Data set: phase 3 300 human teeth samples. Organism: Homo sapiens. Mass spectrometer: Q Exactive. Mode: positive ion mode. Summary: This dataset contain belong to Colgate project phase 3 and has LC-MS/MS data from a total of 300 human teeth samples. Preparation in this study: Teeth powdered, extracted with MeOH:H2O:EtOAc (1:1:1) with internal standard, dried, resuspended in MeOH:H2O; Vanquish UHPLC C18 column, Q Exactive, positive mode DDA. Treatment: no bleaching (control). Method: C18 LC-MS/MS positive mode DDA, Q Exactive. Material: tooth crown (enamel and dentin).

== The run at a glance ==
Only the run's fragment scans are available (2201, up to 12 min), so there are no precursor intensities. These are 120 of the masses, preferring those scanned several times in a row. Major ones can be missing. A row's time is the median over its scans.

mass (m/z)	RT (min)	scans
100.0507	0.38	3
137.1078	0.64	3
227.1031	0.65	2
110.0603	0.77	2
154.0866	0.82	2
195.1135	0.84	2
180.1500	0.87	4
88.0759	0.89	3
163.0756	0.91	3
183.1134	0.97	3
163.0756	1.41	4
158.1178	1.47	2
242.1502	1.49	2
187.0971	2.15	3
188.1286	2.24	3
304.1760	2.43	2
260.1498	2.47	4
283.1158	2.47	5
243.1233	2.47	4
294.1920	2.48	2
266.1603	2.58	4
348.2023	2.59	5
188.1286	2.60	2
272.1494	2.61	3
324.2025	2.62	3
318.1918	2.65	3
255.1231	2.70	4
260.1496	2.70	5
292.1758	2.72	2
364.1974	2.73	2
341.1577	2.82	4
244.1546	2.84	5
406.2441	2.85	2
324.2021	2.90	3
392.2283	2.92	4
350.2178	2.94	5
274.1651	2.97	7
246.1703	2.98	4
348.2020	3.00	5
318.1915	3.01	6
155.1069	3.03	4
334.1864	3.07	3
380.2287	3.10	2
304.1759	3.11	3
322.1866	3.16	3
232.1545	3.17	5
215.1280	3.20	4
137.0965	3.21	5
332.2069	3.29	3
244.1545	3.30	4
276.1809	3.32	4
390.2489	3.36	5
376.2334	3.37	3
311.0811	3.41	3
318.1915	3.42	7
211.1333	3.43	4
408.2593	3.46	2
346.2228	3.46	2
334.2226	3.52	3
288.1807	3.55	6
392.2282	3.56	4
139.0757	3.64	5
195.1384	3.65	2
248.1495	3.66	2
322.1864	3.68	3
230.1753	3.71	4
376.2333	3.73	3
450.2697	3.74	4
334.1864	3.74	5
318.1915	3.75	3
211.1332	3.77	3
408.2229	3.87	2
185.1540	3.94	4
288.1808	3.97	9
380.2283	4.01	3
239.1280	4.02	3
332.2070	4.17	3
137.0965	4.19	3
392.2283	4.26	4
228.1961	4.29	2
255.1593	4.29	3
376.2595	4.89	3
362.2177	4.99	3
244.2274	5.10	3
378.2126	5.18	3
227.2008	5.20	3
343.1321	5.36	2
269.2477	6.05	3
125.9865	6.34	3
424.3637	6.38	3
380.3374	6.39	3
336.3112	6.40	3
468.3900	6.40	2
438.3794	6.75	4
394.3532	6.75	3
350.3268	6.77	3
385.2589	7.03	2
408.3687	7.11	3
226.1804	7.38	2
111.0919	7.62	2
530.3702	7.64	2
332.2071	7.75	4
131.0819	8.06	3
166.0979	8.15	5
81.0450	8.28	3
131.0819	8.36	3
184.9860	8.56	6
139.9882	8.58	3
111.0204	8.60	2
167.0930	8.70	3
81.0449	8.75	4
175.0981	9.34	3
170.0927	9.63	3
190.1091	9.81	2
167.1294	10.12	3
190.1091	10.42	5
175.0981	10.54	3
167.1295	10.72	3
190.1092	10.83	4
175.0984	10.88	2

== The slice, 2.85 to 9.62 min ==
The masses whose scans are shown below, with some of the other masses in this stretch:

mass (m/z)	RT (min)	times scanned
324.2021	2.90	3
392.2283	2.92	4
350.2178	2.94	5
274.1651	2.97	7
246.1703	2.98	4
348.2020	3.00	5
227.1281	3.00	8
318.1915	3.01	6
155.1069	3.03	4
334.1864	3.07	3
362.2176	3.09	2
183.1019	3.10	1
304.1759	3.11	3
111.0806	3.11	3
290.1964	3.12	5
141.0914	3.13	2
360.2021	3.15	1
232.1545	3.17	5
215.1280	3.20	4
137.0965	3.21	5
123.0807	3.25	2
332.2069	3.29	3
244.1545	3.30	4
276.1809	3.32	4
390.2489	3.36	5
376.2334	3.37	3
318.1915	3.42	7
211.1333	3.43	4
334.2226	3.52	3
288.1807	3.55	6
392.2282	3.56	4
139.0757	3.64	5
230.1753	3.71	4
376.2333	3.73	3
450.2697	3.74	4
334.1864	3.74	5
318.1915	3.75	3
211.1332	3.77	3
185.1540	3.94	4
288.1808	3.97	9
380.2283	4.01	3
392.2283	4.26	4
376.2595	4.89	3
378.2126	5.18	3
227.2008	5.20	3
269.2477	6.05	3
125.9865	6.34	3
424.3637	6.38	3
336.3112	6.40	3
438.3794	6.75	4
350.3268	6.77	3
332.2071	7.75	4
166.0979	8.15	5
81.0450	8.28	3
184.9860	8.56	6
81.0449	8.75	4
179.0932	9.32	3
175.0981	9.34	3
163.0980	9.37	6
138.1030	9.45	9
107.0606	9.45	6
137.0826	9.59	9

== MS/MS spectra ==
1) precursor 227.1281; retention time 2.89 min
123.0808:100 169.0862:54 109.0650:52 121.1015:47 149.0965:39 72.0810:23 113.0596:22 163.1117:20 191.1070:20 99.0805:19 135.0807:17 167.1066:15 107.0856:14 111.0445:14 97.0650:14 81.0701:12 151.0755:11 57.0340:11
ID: Ion C12H19O4+, likely [M+H]+ of C12H18O4; structure open.
Annotated peaks: m/z 57.0340 C3H5O+; m/z 81.0701 C6H9+; m/z 97.0650 C6H9O+; m/z 99.0805 C6H11O+; m/z 107.0856 C8H11+; m/z 109.0650 C7H9O+; m/z 111.0445 C6H7O2+; m/z 113.0596 C6H9O2+; m/z 121.1015 C9H13+; m/z 135.0807 C9H11O+ (loss of C3H8O3); m/z 149.0965 C10H13O+ (loss of C2H6O3); m/z 151.0755 C9H11O2+ (loss of C3H8O2); m/z 163.1117 C11H15O+ (loss of CH2O2 + H2O); m/z 167.1066 C10H15O2+ (loss of C2H4O2); m/z 169.0862 C9H13O3+ (loss of C3H6O); m/z 191.1070 C12H15O2+ (loss of 2 H2O)

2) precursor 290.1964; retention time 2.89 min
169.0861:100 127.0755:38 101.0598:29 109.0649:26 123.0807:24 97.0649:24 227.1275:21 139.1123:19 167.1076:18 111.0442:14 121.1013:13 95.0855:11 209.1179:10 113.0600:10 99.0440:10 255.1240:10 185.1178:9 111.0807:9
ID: Ion C14H28NO5+, likely [M+NH4]+ of C14H24O5; structure open.
Annotated peaks: m/z 95.0855 C7H11+; m/z 97.0649 C6H9O+; m/z 99.0440 C5H7O2+; m/z 101.0598 C5H9O2+; m/z 109.0649 C7H9O+; m/z 111.0442 C6H7O2+; m/z 111.0807 C7H11O+; m/z 113.0600 C6H9O2+; m/z 121.1013 C9H13+; m/z 127.0755 C7H11O2+; m/z 139.1123 C9H15O+; m/z 185.1178 C10H17O3+; m/z 209.1179 C12H17O3+; m/z 227.1275 C12H19O4+

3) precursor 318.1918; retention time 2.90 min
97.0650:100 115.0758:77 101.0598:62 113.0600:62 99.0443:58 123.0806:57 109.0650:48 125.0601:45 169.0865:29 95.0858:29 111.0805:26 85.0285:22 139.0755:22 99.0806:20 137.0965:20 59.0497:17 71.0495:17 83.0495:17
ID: Ion C15H28NO6+, likely [M+NH4]+ of C15H24O6; structure open.
Annotated peaks: m/z 59.0497 C3H7O+; m/z 71.0495 C4H7O+; m/z 83.0495 C5H7O+; m/z 85.0285 C4H5O2+; m/z 95.0858 C7H11+; m/z 97.0650 C6H9O+; m/z 99.0443 C5H7O2+; m/z 99.0806 C6H11O+; m/z 101.0598 C5H9O2+; m/z 109.0650 C7H9O+; m/z 111.0805 C7H11O+; m/z 113.0600 C6H9O2+; m/z 115.0758 C6H11O2+; m/z 125.0601 C7H9O2+; m/z 137.0965 C9H13O+; m/z 139.0755 C8H11O2+; m/z 169.0865 C9H13O3+

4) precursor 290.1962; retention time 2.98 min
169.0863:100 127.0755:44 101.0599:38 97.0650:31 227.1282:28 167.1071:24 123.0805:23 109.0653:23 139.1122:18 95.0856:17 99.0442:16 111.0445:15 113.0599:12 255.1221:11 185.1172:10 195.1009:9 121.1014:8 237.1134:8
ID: Ion C14H28NO5+, likely [M+NH4]+ of C14H24O5; structure open.
Annotated peaks: m/z 95.0856 C7H11+; m/z 97.0650 C6H9O+; m/z 99.0442 C5H7O2+; m/z 101.0599 C5H9O2+; m/z 109.0653 C7H9O+; m/z 111.0445 C6H7O2+; m/z 113.0599 C6H9O2+; m/z 121.1014 C9H13+; m/z 127.0755 C7H11O2+; m/z 139.1122 C9H15O+; m/z 185.1172 C10H17O3+; m/z 227.1282 C12H19O4+

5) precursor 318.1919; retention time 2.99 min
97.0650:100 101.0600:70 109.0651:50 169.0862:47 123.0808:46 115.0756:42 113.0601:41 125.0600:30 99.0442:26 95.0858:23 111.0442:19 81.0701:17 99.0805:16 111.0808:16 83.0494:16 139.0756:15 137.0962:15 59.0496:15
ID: Ion C15H28NO6+, likely [M+NH4]+ of C15H24O6; structure open.
Annotated peaks: m/z 59.0496 C3H7O+; m/z 81.0701 C6H9+; m/z 83.0494 C5H7O+; m/z 95.0858 C7H11+; m/z 97.0650 C6H9O+; m/z 99.0442 C5H7O2+; m/z 99.0805 C6H11O+; m/z 101.0600 C5H9O2+; m/z 109.0651 C7H9O+; m/z 111.0442 C6H7O2+; m/z 111.0808 C7H11O+; m/z 113.0601 C6H9O2+; m/z 115.0756 C6H11O2+; m/z 125.0600 C7H9O2+; m/z 137.0962 C9H13O+; m/z 139.0756 C8H11O2+; m/z 169.0862 C9H13O3+

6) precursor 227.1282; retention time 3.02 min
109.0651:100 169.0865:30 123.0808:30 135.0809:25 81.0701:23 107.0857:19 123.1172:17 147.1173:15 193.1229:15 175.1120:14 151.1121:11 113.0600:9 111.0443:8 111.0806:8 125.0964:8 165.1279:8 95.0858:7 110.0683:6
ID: Ion C12H19O4+, likely [M+H]+ of C12H18O4; structure open.
Annotated peaks: m/z 81.0701 C6H9+; m/z 95.0858 C7H11+; m/z 107.0857 C8H11+; m/z 109.0651 C7H9O+; m/z 111.0443 C6H7O2+; m/z 111.0806 C7H11O+; m/z 113.0600 C6H9O2+; m/z 123.1172 C9H15+; m/z 125.0964 C8H13O+; m/z 135.0809 C9H11O+ (loss of C3H8O3); m/z 147.1173 C11H15+ (loss of CH4O4); m/z 151.1121 C10H15O+ (loss of C2H4O3); m/z 165.1279 C11H17O+ (loss of CH2O3); m/z 169.0865 C9H13O3+ (loss of C3H6O)

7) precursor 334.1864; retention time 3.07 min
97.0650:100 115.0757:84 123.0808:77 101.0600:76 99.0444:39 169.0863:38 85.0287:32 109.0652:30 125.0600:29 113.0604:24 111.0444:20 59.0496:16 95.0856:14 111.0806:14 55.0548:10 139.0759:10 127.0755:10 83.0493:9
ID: Ion C15H28NO7+, likely [M+NH4]+ of C15H24O7; structure open.
Annotated peaks: m/z 55.0548 C4H7+; m/z 59.0496 C3H7O+; m/z 83.0493 C5H7O+; m/z 85.0287 C4H5O2+; m/z 95.0856 C7H11+; m/z 97.0650 C6H9O+; m/z 99.0444 C5H7O2+; m/z 101.0600 C5H9O2+; m/z 109.0652 C7H9O+; m/z 111.0444 C6H7O2+; m/z 111.0806 C7H11O+; m/z 113.0604 C6H9O2+; m/z 115.0757 C6H11O2+; m/z 125.0600 C7H9O2+; m/z 127.0755 C7H11O2+; m/z 139.0759 C8H11O2+; m/z 169.0863 C9H13O3+

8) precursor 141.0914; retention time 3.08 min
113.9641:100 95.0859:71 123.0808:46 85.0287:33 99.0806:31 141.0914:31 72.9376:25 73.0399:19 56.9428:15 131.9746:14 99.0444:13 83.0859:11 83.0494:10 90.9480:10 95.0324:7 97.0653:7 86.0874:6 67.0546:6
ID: Ion C8H13O2+, likely [M+H]+ of C8H12O2; structure open.
Annotated peaks: m/z 67.0546 C5H7+ (loss of C3H6O2); m/z 83.0494 C5H7O+ (loss of C3H6O); m/z 83.0859 C6H11+ (loss of C2H2O2); m/z 85.0287 C4H5O2+ (loss of C4H8); m/z 95.0859 C7H11+ (loss of CH2O2); m/z 97.0653 C6H9O+ (loss of C2H4O); m/z 99.0444 C5H7O2+ (loss of C3H6); m/z 99.0806 C6H11O+ (loss of C2H2O); m/z 141.0914 C8H13O2+ precursor
Structure candidates for C8H12O2 [M+H]+, most likely first: 0.07 oct-3-ene-2,7-dione, CC(=O)C=CCCC(C)=O; 0.05 2-ethylidene-5-oxohexanal, CC=C(C=O)CCC(C)=O; 0.04 3-methylideneheptane-2,6-dione, C=C(CCC(C)=O)C(C)=O; 0.84 other

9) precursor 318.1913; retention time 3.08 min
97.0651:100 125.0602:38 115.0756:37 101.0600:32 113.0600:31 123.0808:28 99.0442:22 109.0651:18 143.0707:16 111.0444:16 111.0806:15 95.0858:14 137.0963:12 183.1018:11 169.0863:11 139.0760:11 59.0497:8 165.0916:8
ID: Ion C15H28NO6+, likely [M+NH4]+ of C15H24O6; structure open.
Annotated peaks: m/z 59.0497 C3H7O+; m/z 95.0858 C7H11+; m/z 97.0651 C6H9O+; m/z 99.0442 C5H7O2+; m/z 101.0600 C5H9O2+; m/z 109.0651 C7H9O+; m/z 111.0444 C6H7O2+; m/z 111.0806 C7H11O+; m/z 113.0600 C6H9O2+; m/z 115.0756 C6H11O2+; m/z 125.0602 C7H9O2+; m/z 137.0963 C9H13O+; m/z 139.0760 C8H11O2+; m/z 143.0707 C7H11O3+; m/z 165.0916 C10H13O2+; m/z 169.0863 C9H13O3+; m/z 183.1018 C10H15O3+
Structure candidates for C15H24O6 [M+NH4]+, most likely first: 0.11 CC=COC1C(C2COC(C)(C)O2)OC2OC(C)(C)OC21; 0.89 other

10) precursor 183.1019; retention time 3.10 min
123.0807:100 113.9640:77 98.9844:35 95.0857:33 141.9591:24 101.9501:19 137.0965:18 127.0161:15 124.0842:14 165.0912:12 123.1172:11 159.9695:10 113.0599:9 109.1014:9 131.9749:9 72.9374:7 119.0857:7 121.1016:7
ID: Ion C10H15O3+, likely [M+H]+ of C10H14O3; structure open.

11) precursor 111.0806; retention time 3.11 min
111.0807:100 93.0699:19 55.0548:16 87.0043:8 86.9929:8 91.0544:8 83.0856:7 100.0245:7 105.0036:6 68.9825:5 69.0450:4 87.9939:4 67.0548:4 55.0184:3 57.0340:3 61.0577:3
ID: Ion formula C7H11O+; adduct and structure open.

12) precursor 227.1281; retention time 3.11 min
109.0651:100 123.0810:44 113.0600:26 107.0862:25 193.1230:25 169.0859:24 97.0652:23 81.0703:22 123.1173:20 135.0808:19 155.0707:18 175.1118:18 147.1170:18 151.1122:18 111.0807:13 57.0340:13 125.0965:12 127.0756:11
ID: Ion C12H19O4+, likely [M+H]+ of C12H18O4; structure open.
Annotated peaks: m/z 57.0340 C3H5O+; m/z 81.0703 C6H9+; m/z 97.0652 C6H9O+; m/z 107.0862 C8H11+; m/z 109.0651 C7H9O+; m/z 111.0807 C7H11O+; m/z 113.0600 C6H9O2+; m/z 123.1173 C9H15+; m/z 125.0965 C8H13O+; m/z 127.0756 C7H11O2+; m/z 135.0808 C9H11O+ (loss of C3H8O3); m/z 147.1170 C11H15+ (loss of CH4O4); m/z 151.1122 C10H15O+ (loss of C2H4O3); m/z 155.0707 C8H11O3+ (loss of C4H8O); m/z 169.0859 C9H13O3+ (loss of C3H6O)

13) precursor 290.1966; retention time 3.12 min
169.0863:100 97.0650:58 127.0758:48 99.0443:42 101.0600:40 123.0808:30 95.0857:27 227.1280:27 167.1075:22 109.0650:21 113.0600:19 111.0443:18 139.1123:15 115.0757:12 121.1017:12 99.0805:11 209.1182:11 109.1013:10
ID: Ion C14H28NO5+, likely [M+NH4]+ of C14H24O5; structure open.
Annotated peaks: m/z 95.0857 C7H11+; m/z 97.0650 C6H9O+; m/z 99.0443 C5H7O2+; m/z 99.0805 C6H11O+; m/z 101.0600 C5H9O2+; m/z 109.0650 C7H9O+; m/z 109.1013 C8H13+; m/z 111.0443 C6H7O2+; m/z 113.0600 C6H9O2+; m/z 115.0757 C6H11O2+; m/z 121.1017 C9H13+; m/z 127.0758 C7H11O2+; m/z 139.1123 C9H15O+; m/z 209.1182 C12H17O3+; m/z 227.1280 C12H19O4+

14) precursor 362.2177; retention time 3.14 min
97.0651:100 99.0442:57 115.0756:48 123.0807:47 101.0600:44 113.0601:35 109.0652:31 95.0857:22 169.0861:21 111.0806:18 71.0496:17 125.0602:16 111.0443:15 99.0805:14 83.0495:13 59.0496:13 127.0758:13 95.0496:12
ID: Ion C17H32NO7+, likely [M+NH4]+ of C17H28O7; structure open.
Annotated peaks: m/z 59.0496 C3H7O+; m/z 71.0496 C4H7O+; m/z 83.0495 C5H7O+; m/z 95.0496 C6H7O+; m/z 95.0857 C7H11+; m/z 97.0651 C6H9O+; m/z 99.0442 C5H7O2+; m/z 99.0805 C6H11O+; m/z 101.0600 C5H9O2+; m/z 109.0652 C7H9O+; m/z 111.0443 C6H7O2+; m/z 111.0806 C7H11O+; m/z 113.0601 C6H9O2+; m/z 115.0756 C6H11O2+; m/z 125.0602 C7H9O2+; m/z 127.0758 C7H11O2+; m/z 169.0861 C9H13O3+
Structure candidates, most likely first: 0.20 Monic acid A, CC(=CC(=O)O)CC1OCC(CC2OC2C(C)C(C)O)C(O)C1O as [M+NH4]+; 0.03 CC(COCCN)OC1C(C2COC(C)(C)O2)OC2OC(C)(C)OC21 as [M+H]+; 0.77 other

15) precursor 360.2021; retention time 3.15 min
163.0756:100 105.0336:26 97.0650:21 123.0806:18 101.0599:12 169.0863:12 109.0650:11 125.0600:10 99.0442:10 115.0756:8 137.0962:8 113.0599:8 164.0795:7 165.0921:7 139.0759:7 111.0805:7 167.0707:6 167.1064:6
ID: Best ion formula, uncertain: C17H30NO7+. Another ion of the same compound would help confirm this.
Annotated peaks: m/z 97.0650 C6H9O+; m/z 99.0442 C5H7O2+; m/z 101.0599 C5H9O2+; m/z 105.0336 C7H5O+; m/z 109.0650 C7H9O+; m/z 111.0805 C7H11O+; m/z 113.0599 C6H9O2+; m/z 115.0756 C6H11O2+; m/z 125.0600 C7H9O2+; m/z 137.0962 C9H13O+; m/z 139.0759 C8H11O2+; m/z 163.0756 C10H11O2+; m/z 165.0921 C10H13O2+; m/z 167.0707 C9H11O3+; m/z 167.1064 C10H15O2+; m/z 169.0863 C9H13O3+

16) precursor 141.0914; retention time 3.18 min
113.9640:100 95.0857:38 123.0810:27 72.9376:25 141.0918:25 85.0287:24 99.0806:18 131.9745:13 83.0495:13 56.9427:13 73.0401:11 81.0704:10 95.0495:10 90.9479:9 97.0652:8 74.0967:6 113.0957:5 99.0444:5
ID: Ion C8H13O2+, likely [M+H]+ of C8H12O2; structure open. Some main peaks are unassigned, so the spectrum may be mixed.

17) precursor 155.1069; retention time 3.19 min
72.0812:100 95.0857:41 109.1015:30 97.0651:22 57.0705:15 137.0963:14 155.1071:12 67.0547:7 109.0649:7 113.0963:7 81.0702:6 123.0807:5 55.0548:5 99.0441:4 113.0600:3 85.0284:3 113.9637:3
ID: Ion C9H15O2+, likely [M+H]+ of C9H14O2; structure open.
Annotated peaks: m/z 55.0548 C4H7+; m/z 57.0705 C4H9+ (loss of C5H6O2); m/z 67.0547 C5H7+ (loss of C4H8O2); m/z 81.0702 C6H9+ (loss of C3H6O2); m/z 95.0857 C7H11+ (loss of C2H4O2); m/z 97.0651 C6H9O+ (loss of C3H6O); m/z 109.0649 C7H9O+ (loss of C2H6O); m/z 109.1015 C8H13+ (loss of CH2O2); m/z 113.0963 C7H13O+ (loss of C2H2O); m/z 137.0963 C9H13O+ (loss of H2O); m/z 155.1071 C9H15O2+ precursor

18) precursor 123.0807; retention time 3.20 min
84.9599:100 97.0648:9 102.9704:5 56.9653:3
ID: Best ion formula, uncertain: C8H11O+. May be an in-source fragment. Some main peaks are unassigned, so the spectrum may be mixed.

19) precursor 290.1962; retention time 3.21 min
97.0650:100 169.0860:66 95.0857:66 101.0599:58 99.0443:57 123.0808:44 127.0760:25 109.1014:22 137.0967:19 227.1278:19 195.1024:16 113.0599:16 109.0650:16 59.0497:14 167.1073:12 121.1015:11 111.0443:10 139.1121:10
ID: Ion C14H28NO5+, likely [M+NH4]+ of C14H24O5; structure open.
Annotated peaks: m/z 59.0497 C3H7O+; m/z 95.0857 C7H11+; m/z 97.0650 C6H9O+; m/z 99.0443 C5H7O2+; m/z 101.0599 C5H9O2+; m/z 109.0650 C7H9O+; m/z 109.1014 C8H13+; m/z 111.0443 C6H7O2+; m/z 113.0599 C6H9O2+; m/z 121.1015 C9H13+; m/z 127.0760 C7H11O2+; m/z 137.0967 C9H13O+; m/z 139.1121 C9H15O+; m/z 195.1024 C11H15O3+; m/z 227.1278 C12H19O4+

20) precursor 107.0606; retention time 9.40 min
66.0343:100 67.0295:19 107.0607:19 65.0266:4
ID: Ion formula C6H7N2+; adduct and structure open.
Annotated peaks: m/z 66.0343 C4H4N+ (loss of C2H3N); m/z 67.0295 C3H3N2+ (loss of C3H4); m/z 107.0607 C6H7N2+ precursor

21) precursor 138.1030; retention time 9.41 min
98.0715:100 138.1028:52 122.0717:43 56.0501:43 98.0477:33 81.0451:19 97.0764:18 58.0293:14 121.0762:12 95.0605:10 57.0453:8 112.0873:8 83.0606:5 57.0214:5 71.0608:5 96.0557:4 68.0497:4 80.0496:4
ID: Ion formula C7H12N3+; adduct and structure open.
Annotated peaks: m/z 56.0501 C3H6N+ (loss of C4H6N2); m/z 57.0453 C2H5N2+ (loss of C5H7N); m/z 68.0497 C4H6N+ (loss of C3H6N2); m/z 71.0608 C3H7N2+ (loss of C4H5N); m/z 81.0451 C4H5N2+ (loss of C3H7N); m/z 83.0606 C4H7N2+ (loss of C3H5N); m/z 95.0605 C5H7N2+ (loss of C2H5N); m/z 96.0557 C4H6N3+ (loss of C3H6); m/z 97.0764 C5H9N2+ (loss of C2H3N); m/z 98.0715 C4H8N3+ (loss of C3H4); m/z 112.0873 C5H10N3+ (loss of C2H2); m/z 121.0762 C7H9N2+ (loss of NH3); m/z 122.0717 C6H8N3+ (loss of CH4); m/z 138.1028 C7H12N3+ precursor

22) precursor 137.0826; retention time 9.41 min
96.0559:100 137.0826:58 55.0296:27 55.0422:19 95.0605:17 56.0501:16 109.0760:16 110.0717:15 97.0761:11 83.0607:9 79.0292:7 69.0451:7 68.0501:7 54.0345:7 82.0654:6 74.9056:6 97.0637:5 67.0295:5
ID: Ion formula C6H9N4+; adduct and structure open.
Annotated peaks: m/z 54.0345 C3H4N+ (loss of C3H5N3); m/z 55.0296 C2H3N2+ (loss of C4H6N2); m/z 56.0501 C3H6N+ (loss of C3H3N3); m/z 67.0295 C3H3N2+ (loss of C3H6N2); m/z 68.0501 C4H6N+ (loss of C2H3N3); m/z 69.0451 C3H5N2+ (loss of C3H4N2); m/z 79.0292 C4H3N2+ (loss of C2H6N2); m/z 82.0654 C5H8N+ (loss of CHN3); m/z 83.0607 C4H7N2+ (loss of C2H2N2); m/z 95.0605 C5H7N2+ (loss of CH2N2); m/z 96.0559 C4H6N3+ (loss of C2H3N); m/z 97.0761 C5H9N2+ (loss of CN2); m/z 110.0717 C5H8N3+ (loss of HCN); m/z 137.0826 C6H9N4+ precursor

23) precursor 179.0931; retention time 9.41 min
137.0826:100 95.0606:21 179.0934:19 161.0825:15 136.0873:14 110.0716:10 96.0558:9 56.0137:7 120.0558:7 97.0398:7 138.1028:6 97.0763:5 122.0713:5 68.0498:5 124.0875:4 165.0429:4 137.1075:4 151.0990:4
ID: Ion C8H11N4O+, likely [M+H]+ of C8H10N4O; structure open.
Annotated peaks: m/z 56.0137 C2H2NO+; m/z 68.0498 C4H6N+; m/z 95.0606 C5H7N2+ (loss of C3H4N2O); m/z 96.0558 C4H6N3+ (loss of C4H5NO); m/z 97.0398 C4H5N2O+ (loss of C4H6N2); m/z 97.0763 C5H9N2+ (loss of C3H2N2O); m/z 110.0716 C5H8N3+ (loss of C3H3NO); m/z 120.0558 C6H6N3+ (loss of C2H5NO); m/z 122.0713 C6H8N3+ (loss of C2H3NO); m/z 124.0875 C6H10N3+ (loss of C2HNO); m/z 136.0873 C7H10N3+ (loss of HNCO); m/z 137.0826 C6H9N4+ (loss of C2H2O); m/z 161.0825 C8H9N4+ (loss of H2O); m/z 179.0934 C8H11N4O+ precursor
Structure candidates for C8H10N4O [M+H]+, most likely first: 0.11 N-[(Z)-1-pyrazin-2-ylethylideneamino]acetamide, CC(=O)NN=C(C)c1cnccn1; 0.89 other

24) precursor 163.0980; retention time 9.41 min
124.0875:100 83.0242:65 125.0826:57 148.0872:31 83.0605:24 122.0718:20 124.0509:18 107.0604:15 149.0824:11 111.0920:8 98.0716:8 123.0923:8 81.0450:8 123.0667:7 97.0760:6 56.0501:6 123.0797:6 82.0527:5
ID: Ion formula C8H11N4+; adduct and structure open.
Annotated peaks: m/z 56.0501 C3H6N+; m/z 81.0450 C4H5N2+ (loss of C4H6N2); m/z 83.0605 C4H7N2+ (loss of C4H4N2); m/z 97.0760 C5H9N2+ (loss of C3H2N2); m/z 98.0716 C4H8N3+ (loss of C4H3N); m/z 107.0604 C6H7N2+ (loss of C2H4N2); m/z 122.0718 C6H8N3+ (loss of C2H3N); m/z 124.0875 C6H10N3+ (loss of C2HN); m/z 125.0826 C5H9N4+ (loss of C3H2); m/z 149.0824 C7H9N4+ (loss of CH2)

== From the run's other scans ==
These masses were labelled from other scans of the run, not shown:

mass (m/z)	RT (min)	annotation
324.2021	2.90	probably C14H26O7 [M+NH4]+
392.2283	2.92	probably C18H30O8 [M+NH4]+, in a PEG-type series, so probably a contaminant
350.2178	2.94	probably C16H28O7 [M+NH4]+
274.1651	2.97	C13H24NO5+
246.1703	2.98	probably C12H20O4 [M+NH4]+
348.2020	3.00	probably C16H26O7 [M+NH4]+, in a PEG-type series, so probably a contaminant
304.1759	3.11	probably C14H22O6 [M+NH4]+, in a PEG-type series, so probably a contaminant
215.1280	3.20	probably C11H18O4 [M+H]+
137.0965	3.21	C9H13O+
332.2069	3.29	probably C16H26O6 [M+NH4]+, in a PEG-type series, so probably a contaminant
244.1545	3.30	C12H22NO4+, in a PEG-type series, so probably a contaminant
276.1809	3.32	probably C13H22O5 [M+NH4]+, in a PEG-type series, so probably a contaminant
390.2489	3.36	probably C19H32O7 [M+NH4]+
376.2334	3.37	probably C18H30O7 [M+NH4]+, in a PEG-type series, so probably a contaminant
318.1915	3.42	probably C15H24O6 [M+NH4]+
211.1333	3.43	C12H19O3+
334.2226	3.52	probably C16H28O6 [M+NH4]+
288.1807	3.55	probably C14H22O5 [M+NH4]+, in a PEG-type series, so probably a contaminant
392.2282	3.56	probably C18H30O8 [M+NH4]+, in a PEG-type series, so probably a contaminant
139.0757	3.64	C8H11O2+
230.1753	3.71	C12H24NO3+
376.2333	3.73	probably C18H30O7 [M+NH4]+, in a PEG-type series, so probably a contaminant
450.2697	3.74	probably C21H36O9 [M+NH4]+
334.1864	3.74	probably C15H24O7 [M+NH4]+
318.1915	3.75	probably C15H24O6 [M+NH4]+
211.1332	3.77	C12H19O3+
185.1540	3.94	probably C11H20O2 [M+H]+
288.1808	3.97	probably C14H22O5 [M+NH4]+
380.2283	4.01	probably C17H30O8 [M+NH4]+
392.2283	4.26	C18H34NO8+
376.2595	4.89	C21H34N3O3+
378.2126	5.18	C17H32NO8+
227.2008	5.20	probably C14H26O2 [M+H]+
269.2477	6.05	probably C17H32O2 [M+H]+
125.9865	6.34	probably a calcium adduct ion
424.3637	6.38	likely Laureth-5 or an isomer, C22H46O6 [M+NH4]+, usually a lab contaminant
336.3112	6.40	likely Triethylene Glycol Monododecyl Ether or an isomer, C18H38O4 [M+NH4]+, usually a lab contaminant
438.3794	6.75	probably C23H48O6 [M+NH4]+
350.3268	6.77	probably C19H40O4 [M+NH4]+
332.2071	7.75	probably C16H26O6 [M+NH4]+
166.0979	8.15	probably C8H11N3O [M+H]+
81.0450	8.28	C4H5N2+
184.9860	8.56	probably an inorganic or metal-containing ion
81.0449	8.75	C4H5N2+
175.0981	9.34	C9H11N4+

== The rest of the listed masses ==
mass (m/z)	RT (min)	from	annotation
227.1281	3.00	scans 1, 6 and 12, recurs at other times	probably C12H18O4 [M+H]+ (perhaps background, or a peak's tail)
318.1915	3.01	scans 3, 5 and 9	probably C15H24O6 [M+NH4]+
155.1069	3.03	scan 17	probably C9H14O2 [M+H]+
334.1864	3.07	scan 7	probably C15H24O7 [M+NH4]+
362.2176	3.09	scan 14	probably C17H28O7 [M+NH4]+
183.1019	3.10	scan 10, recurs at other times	probably C10H14O3 [M+H]+ (perhaps background, or a peak's tail)
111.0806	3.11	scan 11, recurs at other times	probably C7H11O+ (perhaps background, or a peak's tail)
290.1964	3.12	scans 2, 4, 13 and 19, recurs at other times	probably C14H24O5 [M+NH4]+ (perhaps background, or a peak's tail)
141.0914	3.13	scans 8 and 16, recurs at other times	probably C8H12O2 [M+H]+ (perhaps background, or a peak's tail)
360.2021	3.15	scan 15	tentatively C17H30NO7+
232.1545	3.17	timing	probably [M+NH4]+ of the molecule that gives 215.1280 (C11H18O4)
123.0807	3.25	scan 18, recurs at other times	tentatively C8H11O+ (the spectrum may be mixed) (perhaps background, or a peak's tail)
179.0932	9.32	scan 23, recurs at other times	probably C8H10N4O [M+H]+ (perhaps background, or a peak's tail)
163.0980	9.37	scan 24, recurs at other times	C8H11N4+ (perhaps background, or a peak's tail)
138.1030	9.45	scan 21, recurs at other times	C7H12N3+ (perhaps background, or a peak's tail)
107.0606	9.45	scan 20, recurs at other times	C6H7N2+ (perhaps background, or a peak's tail)
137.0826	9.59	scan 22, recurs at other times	C6H9N4+ (perhaps background, or a peak's tail)

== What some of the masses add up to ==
- At 3.20 min, 2 masses probably come from one molecule, C11H18O4: 215.1280 [M+H]+ and 232.1545 [M+NH4]+.